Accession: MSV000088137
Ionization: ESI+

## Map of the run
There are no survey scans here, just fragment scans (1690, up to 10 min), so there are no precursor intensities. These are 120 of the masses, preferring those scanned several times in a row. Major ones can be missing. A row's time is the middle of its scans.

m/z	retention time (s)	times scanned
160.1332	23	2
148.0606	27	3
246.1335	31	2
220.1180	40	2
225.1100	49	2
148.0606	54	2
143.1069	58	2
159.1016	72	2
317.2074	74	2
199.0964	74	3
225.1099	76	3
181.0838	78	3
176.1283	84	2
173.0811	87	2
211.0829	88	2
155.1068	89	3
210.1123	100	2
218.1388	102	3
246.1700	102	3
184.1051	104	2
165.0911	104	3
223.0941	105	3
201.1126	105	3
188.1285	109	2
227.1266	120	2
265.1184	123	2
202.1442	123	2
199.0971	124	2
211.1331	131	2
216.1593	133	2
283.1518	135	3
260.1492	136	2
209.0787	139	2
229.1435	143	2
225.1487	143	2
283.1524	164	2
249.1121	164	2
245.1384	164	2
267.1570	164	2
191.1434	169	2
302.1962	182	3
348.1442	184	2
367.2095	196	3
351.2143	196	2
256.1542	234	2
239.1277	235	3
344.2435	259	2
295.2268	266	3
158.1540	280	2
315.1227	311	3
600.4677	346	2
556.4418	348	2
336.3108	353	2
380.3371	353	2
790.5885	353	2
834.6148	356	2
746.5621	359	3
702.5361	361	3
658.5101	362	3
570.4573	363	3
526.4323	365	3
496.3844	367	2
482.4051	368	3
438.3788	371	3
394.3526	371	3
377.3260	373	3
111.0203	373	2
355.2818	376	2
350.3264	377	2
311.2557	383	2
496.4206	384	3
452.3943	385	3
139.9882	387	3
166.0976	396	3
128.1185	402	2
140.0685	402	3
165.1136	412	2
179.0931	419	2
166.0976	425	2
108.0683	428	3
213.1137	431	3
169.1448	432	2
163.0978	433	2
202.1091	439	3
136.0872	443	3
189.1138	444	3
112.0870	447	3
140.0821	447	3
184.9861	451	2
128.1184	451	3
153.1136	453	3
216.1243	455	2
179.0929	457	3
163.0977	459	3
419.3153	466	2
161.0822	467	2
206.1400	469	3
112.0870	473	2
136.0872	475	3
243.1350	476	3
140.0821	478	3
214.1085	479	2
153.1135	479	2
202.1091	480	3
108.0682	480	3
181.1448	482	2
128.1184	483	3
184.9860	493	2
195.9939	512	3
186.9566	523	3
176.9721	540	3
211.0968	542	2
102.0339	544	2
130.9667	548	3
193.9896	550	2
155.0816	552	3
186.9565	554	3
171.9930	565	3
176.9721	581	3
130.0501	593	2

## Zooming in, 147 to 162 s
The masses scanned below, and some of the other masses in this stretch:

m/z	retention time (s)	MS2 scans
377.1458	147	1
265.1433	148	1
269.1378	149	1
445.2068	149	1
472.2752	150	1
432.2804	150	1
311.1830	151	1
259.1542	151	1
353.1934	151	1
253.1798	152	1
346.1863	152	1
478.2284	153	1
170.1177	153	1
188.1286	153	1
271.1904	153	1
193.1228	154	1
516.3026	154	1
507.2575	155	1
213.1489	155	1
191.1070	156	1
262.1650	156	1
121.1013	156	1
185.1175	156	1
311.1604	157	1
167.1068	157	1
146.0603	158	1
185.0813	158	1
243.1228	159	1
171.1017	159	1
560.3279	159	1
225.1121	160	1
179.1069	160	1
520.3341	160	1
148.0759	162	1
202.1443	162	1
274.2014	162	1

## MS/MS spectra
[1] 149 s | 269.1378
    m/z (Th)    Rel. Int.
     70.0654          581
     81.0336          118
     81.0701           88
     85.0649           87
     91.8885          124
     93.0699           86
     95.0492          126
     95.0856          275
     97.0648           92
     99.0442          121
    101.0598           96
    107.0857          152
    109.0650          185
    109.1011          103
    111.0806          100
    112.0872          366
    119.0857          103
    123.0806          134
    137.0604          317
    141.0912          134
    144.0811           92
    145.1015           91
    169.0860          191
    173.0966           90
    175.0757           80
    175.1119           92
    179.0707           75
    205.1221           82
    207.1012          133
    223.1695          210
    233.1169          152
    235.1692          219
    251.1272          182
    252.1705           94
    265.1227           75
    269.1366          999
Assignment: Precursor loses H2O to 251.1272, 2 H2O to 233.1169, C6H10O4 to 123.0806, C6H10O5 to 107.0857. Low-mass fragments fit 145.1015 C11H13+, 144.0811 C10H10N+, 141.0912 C8H13O2+, 137.0604 C8H9O2+, 123.0806 C8H11O+, 119.0857 C9H11+, 112.0872 C5H10N3+, 111.0806 C7H11O+, 109.1011 C8H13+, 109.0650 C7H9O+, 107.0857 C8H11+, 101.0598 C5H9O2+, 99.0442 C5H7O2+, 97.0648 C6H9O+, 95.0856 C7H11+, 95.0492 C6H7O+, 93.0699 C7H9+, 85.0649 C5H9O+, 81.0701 C6H9+, 81.0336 C5H5O+, 70.0654 C4H8N+. Often a marker: 70.0654 (proline immonium); isomers are possible. Formula: undetermined. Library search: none.

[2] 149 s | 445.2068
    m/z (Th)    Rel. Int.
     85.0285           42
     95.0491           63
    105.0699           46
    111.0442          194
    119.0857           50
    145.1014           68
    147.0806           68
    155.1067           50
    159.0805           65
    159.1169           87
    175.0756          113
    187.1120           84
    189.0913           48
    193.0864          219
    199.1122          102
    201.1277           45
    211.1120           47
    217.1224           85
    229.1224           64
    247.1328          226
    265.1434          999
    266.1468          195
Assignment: Level 2: C21H32O10 | [M+H]+ | CC(C=CC1(O)C2(C)COC1(C)CC(OC1OC(CO)C(O)C(O)C1O)C2)=CC(=O)O Stereochemistry is not determined.
Annotated peaks: 85.0285 = C4H5O2+; 95.0491 = C6H7O+; 105.0699 = C8H9+; 111.0442 = C6H7O2+; 119.0857 = C9H11+; 145.1014 = C11H13+; 147.0806 = C10H11O+; 159.0805 = C11H11O+; 159.1169 = C12H15+; 175.0756 = C11H11O2+; 187.1120 = C13H15O+; 189.0913 = C12H13O2+; 193.0864 = C11H13O3+; 199.1122 = C14H15O+; 201.1277 = C14H17O+; 211.1120 = C15H15O+; 217.1224 = C14H17O2+; 229.1224 = C15H17O2+; 247.1328 = C15H19O3+ loss of C6H14O7; 265.1434 = C15H21O4+ loss of C6H12O6

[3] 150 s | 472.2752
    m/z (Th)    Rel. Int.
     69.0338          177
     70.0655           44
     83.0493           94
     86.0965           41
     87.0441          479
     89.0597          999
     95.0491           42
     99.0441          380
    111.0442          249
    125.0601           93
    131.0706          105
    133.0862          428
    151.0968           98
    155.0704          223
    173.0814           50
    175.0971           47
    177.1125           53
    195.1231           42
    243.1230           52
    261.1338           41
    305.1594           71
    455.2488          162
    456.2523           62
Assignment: C20H42NO11+; most likely C20H38O11 as [M+NH4]+. No structure assigned. Estimated probability 0.97.
Candidates for C20H38O11 [M+NH4]+, with the chance of each: OCCOCCOCCOCCOC1COC2C(OCCOCCOCCO)COC12 (in silico): 0.12; OCCOCCOCCOCCOC=COC=COCCOCCOCCOCCO (in silico): 0.03; other: 0.85
Annotated peaks: 69.0338 = C4H5O+; 83.0493 = C5H7O+; 87.0441 = C4H7O2+; 89.0597 = C4H9O2+; 95.0491 = C6H7O+; 99.0441 = C5H7O2+; 111.0442 = C6H7O2+; 125.0601 = C7H9O2+; 131.0706 = C6H11O3+; 133.0862 = C6H13O3+; 151.0968 = C6H15O4+; 155.0704 = C8H11O3+; 173.0814 = C8H13O4+; 175.0971 = C8H15O4+; 177.1125 = C8H17O4+; 195.1231 = C8H19O5+; 243.1230 = C12H19O5+; 455.2488 = C20H39O11+ loss of NH3

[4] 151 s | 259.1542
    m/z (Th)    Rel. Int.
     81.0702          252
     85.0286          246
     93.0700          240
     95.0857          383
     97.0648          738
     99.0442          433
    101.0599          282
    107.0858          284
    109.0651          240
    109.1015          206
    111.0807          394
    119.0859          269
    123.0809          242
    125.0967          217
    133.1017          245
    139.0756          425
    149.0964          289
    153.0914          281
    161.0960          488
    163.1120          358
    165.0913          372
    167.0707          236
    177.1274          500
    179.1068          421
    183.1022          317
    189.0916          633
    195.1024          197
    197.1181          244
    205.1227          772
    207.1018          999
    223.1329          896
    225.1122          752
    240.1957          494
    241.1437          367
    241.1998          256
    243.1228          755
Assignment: Formula only (level 4): C13H22O5, [M+H]+.
Annotated peaks: 81.0702 = C6H9+ loss of C7H14O5; 85.0286 = C4H5O2+ loss of C9H18O3; 93.0700 = C7H9+ loss of C6H14O5; 95.0857 = C7H11+ loss of C6H12O5; 97.0648 = C6H9O+ loss of C7H14O4; 99.0442 = C5H7O2+ loss of C8H16O3; 101.0599 = C5H9O2+ loss of C8H14O3; 107.0858 = C8H11+ loss of C5H12O5; 109.0651 = C7H9O+ loss of C6H14O4; 109.1015 = C8H13+ loss of C5H10O5; 111.0807 = C7H11O+ loss of C6H12O4; 119.0859 = C9H11+; 123.0809 = C8H11O+ loss of C5H12O4; 125.0967 = C8H13O+ loss of C5H10O4; 133.1017 = C10H13+; 139.0756 = C8H11O2+ loss of C5H12O3; 149.0964 = C10H13O+; 153.0914 = C9H13O2+ loss of C4H10O3; 161.0960 = C11H13O+; 163.1120 = C11H15O+; 165.0913 = C10H13O2+; 177.1274 = C12H17O+; 179.1068 = C11H15O2+; 183.1022 = C10H15O3+ loss of C3H8O2; 189.0916 = C12H13O2+; 195.1024 = C11H15O3+; 197.1181 = C11H17O3+ loss of C2H6O2; 205.1227 = C13H17O2+ loss of 3 H2O; 207.1018 = C12H15O3+; 223.1329 = C13H19O3+ loss of 2 H2O; 225.1122 = C12H17O4+; 241.1437 = C13H21O4+ loss of H2O; 243.1228 = C12H19O5+ loss of CH4

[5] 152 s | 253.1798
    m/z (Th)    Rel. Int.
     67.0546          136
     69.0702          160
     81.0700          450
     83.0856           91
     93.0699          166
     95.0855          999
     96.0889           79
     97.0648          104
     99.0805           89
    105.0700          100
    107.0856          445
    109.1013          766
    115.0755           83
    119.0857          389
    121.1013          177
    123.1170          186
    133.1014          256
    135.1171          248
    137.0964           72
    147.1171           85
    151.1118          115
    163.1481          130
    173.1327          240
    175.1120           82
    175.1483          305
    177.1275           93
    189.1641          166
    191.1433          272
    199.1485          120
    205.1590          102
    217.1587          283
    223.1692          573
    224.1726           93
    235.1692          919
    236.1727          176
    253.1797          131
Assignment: The ion is C15H25O3+. Estimated probability 1.00.
Annotated peaks: 67.0546 = C5H7+ loss of C10H18O3; 69.0702 = C5H9+ loss of C10H16O3; 81.0700 = C6H9+ loss of C9H16O3; 83.0856 = C6H11+ loss of C9H14O3; 93.0699 = C7H9+ loss of C8H16O3; 95.0855 = C7H11+ loss of C8H14O3; 97.0648 = C6H9O+ loss of C9H16O2; 99.0805 = C6H11O+ loss of C9H14O2; 105.0700 = C8H9+ loss of C7H16O3; 107.0856 = C8H11+ loss of C7H14O3; 109.1013 = C8H13+ loss of C7H12O3; 115.0755 = C6H11O2+ loss of C9H14O; 119.0857 = C9H11+ loss of C6H14O3; 121.1013 = C9H13+ loss of C6H12O3; 123.1170 = C9H15+ loss of C6H10O3; 133.1014 = C10H13+ loss of C5H12O3; 135.1171 = C10H15+ loss of C5H10O3; 137.0964 = C9H13O+ loss of C6H12O2; 147.1171 = C11H15+ loss of C4H10O3; 151.1118 = C10H15O+ loss of C5H10O2; 163.1481 = C12H19+ loss of C3H6O3; 173.1327 = C13H17+; 175.1120 = C12H15O+; 175.1483 = C13H19+ loss of C2H6O3; 177.1275 = C12H17O+ loss of C3H8O2; 189.1641 = C14H21+ loss of CH2O2 + H2O; 191.1433 = C13H19O+ loss of C2H6O2; 199.1485 = C15H19+ loss of 3 H2O; 205.1590 = C14H21O+ loss of CH4O2; 217.1587 = C15H21O+ loss of 2 H2O; 223.1692 = C14H23O2+ loss of CH2O; 235.1692 = C15H23O2+ loss of H2O; 253.1797 = C15H25O3+ (precursor)

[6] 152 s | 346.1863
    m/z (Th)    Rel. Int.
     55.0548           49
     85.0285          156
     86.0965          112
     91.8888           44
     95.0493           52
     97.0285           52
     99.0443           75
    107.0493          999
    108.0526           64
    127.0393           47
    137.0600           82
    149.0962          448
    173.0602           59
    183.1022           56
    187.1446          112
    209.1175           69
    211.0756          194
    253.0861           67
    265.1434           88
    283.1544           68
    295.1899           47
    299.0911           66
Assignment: C16H28NO7+; most likely C16H24O7 as [M+NH4]+. No structure assigned. Estimated probability 0.96.
Candidates for C16H24O7 [M+NH4]+, with the chance of each: Rhododendrin, CC(CCc1ccc(O)cc1)OC1OC(CO)C(O)C(O)C1O: 0.42; CC(O)CCc1ccc(OC2OC(CO)C(O)C(O)C2O)cc1: 0.19; CC(CCc1ccc(O)cc1)OC1C(O)C(O)OC(CO)C1O: 0.03; other: 0.36
Annotated peaks: 55.0548 = C4H7+; 85.0285 = C4H5O2+; 95.0493 = C6H7O+; 97.0285 = C5H5O2+; 99.0443 = C5H7O2+; 107.0493 = C7H7O+; 127.0393 = C6H7O3+; 137.0600 = C8H9O2+; 149.0962 = C10H13O+ loss of C6H15NO6; 173.0602 = C11H9O2+; 183.1022 = C10H15O3+ loss of C6H13NO4; 209.1175 = C12H17O3+ loss of C4H11NO4; 265.1434 = C15H21O4+; 283.1544 = C15H23O5+ loss of CH5NO2

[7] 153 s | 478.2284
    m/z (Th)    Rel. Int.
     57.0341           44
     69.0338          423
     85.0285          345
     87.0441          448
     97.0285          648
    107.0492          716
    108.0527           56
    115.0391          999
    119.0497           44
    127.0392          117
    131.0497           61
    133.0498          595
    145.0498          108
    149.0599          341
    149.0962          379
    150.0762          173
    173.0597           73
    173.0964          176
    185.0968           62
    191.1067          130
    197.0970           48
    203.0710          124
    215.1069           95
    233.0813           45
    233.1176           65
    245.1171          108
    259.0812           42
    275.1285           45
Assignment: Level 2: C21H32O11 | [M+NH4]+ | CC(CCc1ccc(O)cc1)OC1OC(COC2OCC(O)(CO)C2O)C(O)C(O)C1O Stereochemistry is not determined.
Annotated peaks: 57.0341 = C3H5O+; 69.0338 = C4H5O+; 85.0285 = C4H5O2+; 87.0441 = C4H7O2+; 97.0285 = C5H5O2+; 107.0492 = C7H7O+; 115.0391 = C5H7O3+; 119.0497 = C8H7O+; 127.0392 = C6H7O3+; 131.0497 = C9H7O+; 133.0498 = C5H9O4+; 145.0498 = C6H9O4+; 149.0599 = C9H9O2+; 149.0962 = C10H13O+; 150.0762 = C5H12NO4+; 173.0597 = C11H9O2+; 173.0964 = C12H13O+; 185.0968 = C13H13O+; 191.1067 = C12H15O2+; 197.0970 = C14H13O+; 203.0710 = C12H11O3+; 215.1069 = C14H15O2+; 233.0813 = C13H13O4+; 233.1176 = C14H17O3+; 245.1171 = C15H17O3+

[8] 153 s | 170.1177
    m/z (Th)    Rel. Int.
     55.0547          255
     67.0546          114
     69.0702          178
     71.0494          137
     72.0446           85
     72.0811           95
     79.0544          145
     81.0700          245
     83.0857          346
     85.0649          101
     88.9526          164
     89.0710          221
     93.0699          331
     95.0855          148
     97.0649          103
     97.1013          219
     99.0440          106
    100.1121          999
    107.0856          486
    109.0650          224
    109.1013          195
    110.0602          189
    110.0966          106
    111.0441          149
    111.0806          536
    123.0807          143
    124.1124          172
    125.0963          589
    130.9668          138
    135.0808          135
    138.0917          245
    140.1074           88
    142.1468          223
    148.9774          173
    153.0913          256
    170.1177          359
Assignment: The ion is C9H16NO2+. Estimated probability 1.00.
Annotated peaks: 55.0547 = C4H7+ loss of C5H9NO2; 67.0546 = C5H7+ loss of C4H9NO2; 69.0702 = C5H9+ loss of C4H7NO2; 71.0494 = C4H7O+ loss of C5H9NO; 72.0446 = C3H6NO+ loss of C6H10O; 72.0811 = C4H10N+ loss of C5H6O2; 79.0544 = C6H7+ loss of C3H9NO2; 81.0700 = C6H9+ loss of C3H7NO2; 83.0857 = C6H11+ loss of C3H5NO2; 85.0649 = C5H9O+ loss of C4H7NO; 93.0699 = C7H9+ loss of C2H7NO2; 95.0855 = C7H11+ loss of C2H5NO2; 97.0649 = C6H9O+ loss of C3H7NO; 97.1013 = C7H13+ loss of C2H3NO2; 99.0440 = C5H7O2+ loss of C4H9N; 100.1121 = C6H14N+ loss of C3H2O2; 107.0856 = C8H11+ loss of CH5NO2; 109.0650 = C7H9O+ loss of C2H7NO; 109.1013 = C8H13+ loss of CH3NO2; 110.0602 = C6H8NO+ loss of C3H8O; 110.0966 = C7H12N+ loss of C2H4O2; 111.0441 = C6H7O2+ loss of C3H9N; 111.0806 = C7H11O+ loss of C2H5NO; 123.0807 = C8H11O+ loss of CH5NO; 124.1124 = C8H14N+ loss of CH2O2; 125.0963 = C8H13O+ loss of CH3NO; 135.0808 = C9H11O+ loss of H2O + NH3; 138.0917 = C8H12NO+ loss of CH4O; 140.1074 = C8H14NO+ loss of CH2O; 153.0913 = C9H13O2+ loss of NH3; 170.1177 = C9H16NO2+ (precursor)

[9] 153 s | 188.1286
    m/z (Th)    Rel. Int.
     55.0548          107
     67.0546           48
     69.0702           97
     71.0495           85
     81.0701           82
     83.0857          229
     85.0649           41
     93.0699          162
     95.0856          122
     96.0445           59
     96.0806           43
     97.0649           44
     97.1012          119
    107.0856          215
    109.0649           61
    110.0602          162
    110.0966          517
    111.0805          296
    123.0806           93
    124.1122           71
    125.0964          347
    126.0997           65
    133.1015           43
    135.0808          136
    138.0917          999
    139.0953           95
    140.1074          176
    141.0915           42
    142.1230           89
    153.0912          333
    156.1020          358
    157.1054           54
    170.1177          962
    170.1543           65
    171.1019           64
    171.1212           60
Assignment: C9H18NO3+; most likely C9H17NO3 as [M+H]+. No structure assigned. Estimated probability 0.94.
Annotated peaks: 55.0548 = C4H7+ loss of C5H11NO3; 67.0546 = C5H7+ loss of C4H11NO3; 69.0702 = C5H9+ loss of C4H9NO3; 71.0495 = C4H7O+ loss of C5H11NO2; 81.0701 = C6H9+ loss of C3H9NO3; 83.0857 = C6H11+ loss of C3H7NO3; 85.0649 = C5H9O+ loss of C4H9NO2; 93.0699 = C7H9+; 95.0856 = C7H11+ loss of C2H7NO3; 96.0445 = C5H6NO+; 96.0806 = C6H10N+ loss of C3H8O3; 97.0649 = C6H9O+ loss of C3H9NO2; 97.1012 = C7H13+ loss of C2H5NO3; 107.0856 = C8H11+; 109.0649 = C7H9O+; 110.0602 = C6H8NO+; 110.0966 = C7H12N+ loss of C2H6O3; 111.0805 = C7H11O+ loss of C2H7NO2; 123.0806 = C8H11O+; 124.1122 = C8H14N+ loss of CH2O2 + H2O; 125.0964 = C8H13O+ loss of CH5NO2; 135.0808 = C9H11O+ loss of 2 H2O + NH3; 138.0917 = C8H12NO+; 140.1074 = C8H14NO+ loss of CH4O2; 141.0915 = C8H13O2+ loss of CH5NO; 142.1230 = C8H16NO+ loss of CH2O2; 153.0912 = C9H13O2+ loss of H2O + NH3; 156.1020 = C8H14NO2+ loss of CH4O; 170.1177 = C9H16NO2+ loss of H2O; 171.1019 = C9H15O3+ loss of NH3

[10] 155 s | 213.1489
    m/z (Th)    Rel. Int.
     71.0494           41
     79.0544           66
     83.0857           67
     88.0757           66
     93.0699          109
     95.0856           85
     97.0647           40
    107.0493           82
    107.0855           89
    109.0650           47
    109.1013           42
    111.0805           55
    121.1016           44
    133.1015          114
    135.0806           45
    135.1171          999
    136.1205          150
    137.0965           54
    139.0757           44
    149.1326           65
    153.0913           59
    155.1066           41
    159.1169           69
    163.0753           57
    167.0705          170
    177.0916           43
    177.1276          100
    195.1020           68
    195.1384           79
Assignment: The ion is C12H21O3+. Estimated probability 1.00.
Annotated peaks: 71.0494 = C4H7O+ loss of C8H14O2; 79.0544 = C6H7+ loss of C6H14O3; 83.0857 = C6H11+ loss of C6H10O3; 93.0699 = C7H9+ loss of C5H12O3; 95.0856 = C7H11+ loss of C5H10O3; 97.0647 = C6H9O+ loss of C6H12O2; 107.0493 = C7H7O+; 107.0855 = C8H11+ loss of C4H10O3; 109.0650 = C7H9O+ loss of C5H12O2; 109.1013 = C8H13+ loss of C4H8O3; 111.0805 = C7H11O+ loss of C5H10O2; 121.1016 = C9H13+ loss of C3H8O3; 133.1015 = C10H13+; 135.0806 = C9H11O+; 135.1171 = C10H15+ loss of C2H6O3; 137.0965 = C9H13O+ loss of C3H8O2; 139.0757 = C8H11O2+ loss of C4H10O; 149.1326 = C11H17+ loss of CH2O2 + H2O; 153.0913 = C9H13O2+ loss of C3H8O; 155.1066 = C9H15O2+ loss of C3H6O; 159.1169 = C12H15+ loss of 3 H2O; 177.1276 = C12H17O+ loss of 2 H2O; 195.1384 = C12H19O2+ loss of H2O

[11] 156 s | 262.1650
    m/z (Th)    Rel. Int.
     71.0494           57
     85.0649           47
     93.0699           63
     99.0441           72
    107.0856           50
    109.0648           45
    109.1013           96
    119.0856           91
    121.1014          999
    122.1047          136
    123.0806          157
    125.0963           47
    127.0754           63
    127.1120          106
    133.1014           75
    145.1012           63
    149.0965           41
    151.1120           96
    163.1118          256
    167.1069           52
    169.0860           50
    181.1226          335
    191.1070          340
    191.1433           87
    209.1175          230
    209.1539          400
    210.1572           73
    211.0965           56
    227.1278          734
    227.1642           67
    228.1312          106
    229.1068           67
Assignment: C12H24NO5+; most likely C12H20O5 as [M+NH4]+. No structure assigned. Estimated probability 0.99.
Annotated peaks: 71.0494 = C4H7O+ loss of C8H17NO4; 85.0649 = C5H9O+ loss of C7H15NO4; 93.0699 = C7H9+; 99.0441 = C5H7O2+ loss of C7H17NO3; 107.0856 = C8H11+; 109.0648 = C7H9O+; 109.1013 = C8H13+ loss of C4H11NO5; 119.0856 = C9H11+; 121.1014 = C9H13+; 123.0806 = C8H11O+; 125.0963 = C8H13O+ loss of C4H11NO4; 127.0754 = C7H11O2+ loss of C5H13NO3; 127.1120 = C8H15O+ loss of C4H9NO4; 133.1014 = C10H13+; 145.1012 = C11H13+; 149.0965 = C10H13O+; 151.1120 = C10H15O+; 163.1118 = C11H15O+; 167.1069 = C10H15O2+; 169.0860 = C9H13O3+; 181.1226 = C11H17O2+; 191.1070 = C12H15O2+; 209.1175 = C12H17O3+ loss of 2 H2O + NH3; 227.1278 = C12H19O4+ loss of H2O + NH3

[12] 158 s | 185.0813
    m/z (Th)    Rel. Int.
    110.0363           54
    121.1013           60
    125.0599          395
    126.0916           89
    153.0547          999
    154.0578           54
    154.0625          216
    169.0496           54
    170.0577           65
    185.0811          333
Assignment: C9H13O4+; most likely C9H12O4 as [M+H]+. No structure assigned. Estimated probability 0.99.
Candidates for C9H12O4 [M+H]+, with the chance of each: 2,4,5-trimethoxyphenol, COc1cc(OC)c(OC)cc1O: 0.20; 3,4,5-Trimethoxyphenol, COc1cc(O)cc(OC)c1OC: 0.08; other: 0.72
Annotated peaks: 125.0599 = C7H9O2+ loss of C2H4O2; 153.0547 = C8H9O3+ loss of CH4O; 154.0625 = C8H10O3+•; 169.0496 = C8H9O4+ loss of CH4; 185.0811 = C9H13O4+ (precursor)

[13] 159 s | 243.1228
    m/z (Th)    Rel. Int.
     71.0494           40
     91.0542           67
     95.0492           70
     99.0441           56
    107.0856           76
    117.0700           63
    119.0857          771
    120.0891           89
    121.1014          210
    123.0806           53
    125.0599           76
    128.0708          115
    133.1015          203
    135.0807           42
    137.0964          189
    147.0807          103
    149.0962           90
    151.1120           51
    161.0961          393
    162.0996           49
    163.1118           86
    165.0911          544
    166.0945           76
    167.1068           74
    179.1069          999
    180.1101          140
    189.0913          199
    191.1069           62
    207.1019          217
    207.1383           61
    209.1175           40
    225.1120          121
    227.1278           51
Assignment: The ion is C12H19O5+. Estimated probability 1.00.
Annotated peaks: 71.0494 = C4H7O+ loss of C8H12O4; 91.0542 = C7H7+ loss of C5H12O5; 95.0492 = C6H7O+ loss of C6H12O4; 99.0441 = C5H7O2+ loss of C7H12O3; 107.0856 = C8H11+ loss of C4H8O5; 117.0700 = C9H9+; 119.0857 = C9H11+ loss of C3H8O5; 121.1014 = C9H13+ loss of C3H6O5; 123.0806 = C8H11O+ loss of C4H8O4; 125.0599 = C7H9O2+ loss of C5H10O3; 133.1015 = C10H13+ loss of C2H6O5; 135.0807 = C9H11O+ loss of C3H8O4; 137.0964 = C9H13O+ loss of C3H6O4; 147.0807 = C10H11O+; 149.0962 = C10H13O+ loss of C2H6O4; 151.1120 = C10H15O+ loss of C2H4O4; 161.0961 = C11H13O+; 163.1118 = C11H15O+ loss of CH4O4; 165.0911 = C10H13O2+ loss of C2H6O3; 167.1068 = C10H15O2+ loss of C2H4O3; 179.1069 = C11H15O2+ loss of CH2O2 + H2O; 189.0913 = C12H13O2+ loss of 3 H2O; 207.1019 = C12H15O3+ loss of 2 H2O; 225.1120 = C12H17O4+ loss of H2O

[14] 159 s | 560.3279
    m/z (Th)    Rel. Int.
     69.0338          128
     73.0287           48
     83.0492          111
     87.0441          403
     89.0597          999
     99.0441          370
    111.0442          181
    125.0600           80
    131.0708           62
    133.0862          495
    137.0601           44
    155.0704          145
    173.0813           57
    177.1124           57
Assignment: C24H50NO13+; most likely C24H46O13 as [M+NH4]+. No structure assigned. Estimated probability 0.98.
Annotated peaks: 69.0338 = C4H5O+; 73.0287 = C3H5O2+; 83.0492 = C5H7O+; 87.0441 = C4H7O2+; 89.0597 = C4H9O2+; 99.0441 = C5H7O2+; 111.0442 = C6H7O2+; 125.0600 = C7H9O2+; 131.0708 = C6H11O3+; 133.0862 = C6H13O3+; 137.0601 = C8H9O2+; 155.0704 = C8H11O3+; 173.0813 = C8H13O4+; 177.1124 = C8H17O4+

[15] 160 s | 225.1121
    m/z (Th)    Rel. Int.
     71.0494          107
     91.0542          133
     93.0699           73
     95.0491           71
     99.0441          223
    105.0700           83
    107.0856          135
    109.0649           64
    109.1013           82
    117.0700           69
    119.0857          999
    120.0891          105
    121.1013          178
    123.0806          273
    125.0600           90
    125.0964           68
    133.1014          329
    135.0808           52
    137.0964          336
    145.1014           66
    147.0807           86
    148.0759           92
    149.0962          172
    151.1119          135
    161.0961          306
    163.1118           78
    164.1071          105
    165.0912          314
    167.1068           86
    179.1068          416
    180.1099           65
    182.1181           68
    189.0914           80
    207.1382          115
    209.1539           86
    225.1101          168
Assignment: The ion is C12H17O4+. Estimated probability 1.00.
Annotated peaks: 71.0494 = C4H7O+ loss of C8H10O3; 91.0542 = C7H7+ loss of C5H10O4; 93.0699 = C7H9+ loss of C5H8O4; 95.0491 = C6H7O+ loss of C6H10O3; 99.0441 = C5H7O2+ loss of C7H10O2; 105.0700 = C8H9+ loss of C4H8O4; 107.0856 = C8H11+ loss of C4H6O4; 109.0649 = C7H9O+ loss of C5H8O3; 109.1013 = C8H13+ loss of C4H4O4; 117.0700 = C9H9+ loss of C3H8O4; 119.0857 = C9H11+ loss of C3H6O4; 121.1013 = C9H13+ loss of C3H4O4; 123.0806 = C8H11O+ loss of C4H6O3; 125.0600 = C7H9O2+ loss of C5H8O2; 125.0964 = C8H13O+ loss of C4H4O3; 133.1014 = C10H13+ loss of C2H4O4; 135.0808 = C9H11O+ loss of C3H6O3; 137.0964 = C9H13O+ loss of C3H4O3; 145.1014 = C11H13+ loss of CH4O4; 147.0807 = C10H11O+ loss of C2H6O3; 149.0962 = C10H13O+ loss of C2H4O3; 151.1119 = C10H15O+ loss of C2H2O3; 161.0961 = C11H13O+ loss of CH2O2 + H2O; 163.1118 = C11H15O+ loss of CH2O3; 165.0912 = C10H13O2+ loss of C2H4O2; 167.1068 = C10H15O2+ loss of C2H2O2; 179.1068 = C11H15O2+ loss of CH2O2; 189.0914 = C12H13O2+ loss of 2 H2O; 225.1101 = C12H17O4+ (precursor)

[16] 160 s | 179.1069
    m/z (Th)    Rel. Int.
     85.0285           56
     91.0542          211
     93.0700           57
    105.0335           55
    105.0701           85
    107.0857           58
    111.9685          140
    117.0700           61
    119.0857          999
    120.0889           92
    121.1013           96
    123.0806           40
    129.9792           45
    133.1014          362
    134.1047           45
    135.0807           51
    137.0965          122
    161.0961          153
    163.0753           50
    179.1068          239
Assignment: The ion is C11H15O2+. Estimated probability 1.00.
Annotated peaks: 85.0285 = C4H5O2+ loss of C7H10; 91.0542 = C7H7+ loss of C4H8O2; 93.0700 = C7H9+ loss of C4H6O2; 105.0335 = C7H5O+ loss of C4H10O; 105.0701 = C8H9+ loss of C3H6O2; 107.0857 = C8H11+ loss of C3H4O2; 117.0700 = C9H9+ loss of C2H6O2; 119.0857 = C9H11+ loss of C2H4O2; 121.1013 = C9H13+ loss of C2H2O2; 123.0806 = C8H11O+ loss of C3H4O; 133.1014 = C10H13+ loss of CH2O2; 135.0807 = C9H11O+ loss of C2H4O; 137.0965 = C9H13O+ loss of C2H2O; 161.0961 = C11H13O+ loss of H2O; 163.0753 = C10H11O2+ loss of CH4; 179.1068 = C11H15O2+ (precursor)

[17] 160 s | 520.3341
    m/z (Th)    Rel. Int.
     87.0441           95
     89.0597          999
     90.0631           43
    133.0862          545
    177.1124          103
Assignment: undecaethylene glycol, C22H46O12, [M+NH4]+, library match (level 2). SMILES OCCOCCOCCOCCOCCOCCOCCOCCOCCOCCOCCO Stereochemistry is not determined.
Annotated peaks: 87.0441 = C4H7O2+; 89.0597 = C4H9O2+ (*CCOCCO); 133.0862 = C6H13O3+ (*CCOCCOCCO); 177.1124 = C8H17O4+ (*CCOCCOCCOCCO)

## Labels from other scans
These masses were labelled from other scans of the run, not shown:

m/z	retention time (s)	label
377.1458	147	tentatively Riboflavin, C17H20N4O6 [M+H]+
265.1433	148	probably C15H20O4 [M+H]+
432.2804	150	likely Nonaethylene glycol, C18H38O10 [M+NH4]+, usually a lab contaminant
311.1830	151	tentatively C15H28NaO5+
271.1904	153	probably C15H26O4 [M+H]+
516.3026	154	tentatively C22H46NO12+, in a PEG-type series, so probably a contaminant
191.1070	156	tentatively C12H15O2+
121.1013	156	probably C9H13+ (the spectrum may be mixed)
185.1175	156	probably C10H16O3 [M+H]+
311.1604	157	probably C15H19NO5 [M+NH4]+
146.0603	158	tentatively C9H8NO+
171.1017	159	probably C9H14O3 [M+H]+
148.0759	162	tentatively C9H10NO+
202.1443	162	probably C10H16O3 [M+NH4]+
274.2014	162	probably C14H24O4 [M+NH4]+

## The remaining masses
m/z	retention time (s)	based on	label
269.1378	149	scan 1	unknown
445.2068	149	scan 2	putatively CC(C=CC1(O)C2(C)COC1(C)CC(OC1OC(CO)C(O)C(O)C1O)C2)=CC(=O)O or an isomer, C21H32O10 [M+H]+
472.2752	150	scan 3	probably C20H38O11 [M+NH4]+, in a PEG-type series, so probably a contaminant
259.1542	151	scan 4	probably C13H22O5 [M+H]+
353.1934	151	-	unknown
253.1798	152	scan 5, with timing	probably [M+H-H2O]+ of the molecule that gives 271.1904 (C15H26O4)
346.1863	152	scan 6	probably C16H24O7 [M+NH4]+
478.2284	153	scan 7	putatively CC(CCc1ccc(O)cc1)OC1OC(COC2OCC(O)(CO)C2O)C(O)C(O)C1O or an isomer, C21H32O11 [M+NH4]+
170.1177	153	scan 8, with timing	probably [M+H-H2O]+ of the molecule that gives 188.1286 (C9H17NO3)
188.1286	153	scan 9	probably C9H17NO3 [M+H]+
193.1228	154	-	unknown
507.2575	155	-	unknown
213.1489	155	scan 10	C12H21O3+
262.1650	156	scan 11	probably C12H20O5 [M+NH4]+
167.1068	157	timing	probably [M+H-H2O]+ of the molecule that gives 185.1175 (C10H16O3)
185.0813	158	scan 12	probably C9H12O4 [M+H]+
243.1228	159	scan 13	C12H19O5+
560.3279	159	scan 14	probably C24H46O13 [M+NH4]+, in a PEG-type series, so probably a contaminant
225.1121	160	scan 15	C12H17O4+
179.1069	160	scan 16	C11H15O2+
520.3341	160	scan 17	putatively undecaethylene glycol, C22H46O12 [M+NH4]+, usually a lab contaminant

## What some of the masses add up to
- At 153 s, 2 masses probably come from one molecule, C9H17NO3: 188.1286 [M+H]+ and 170.1177 [M+H-H2O]+.
- At 153 s, 2 masses probably come from one molecule, C15H26O4: 271.1904 [M+H]+ and 253.1798 [M+H-H2O]+.
- At 156 s, 2 masses probably come from one molecule, C10H16O3: 185.1175 [M+H]+ and 167.1068 [M+H-H2O]+.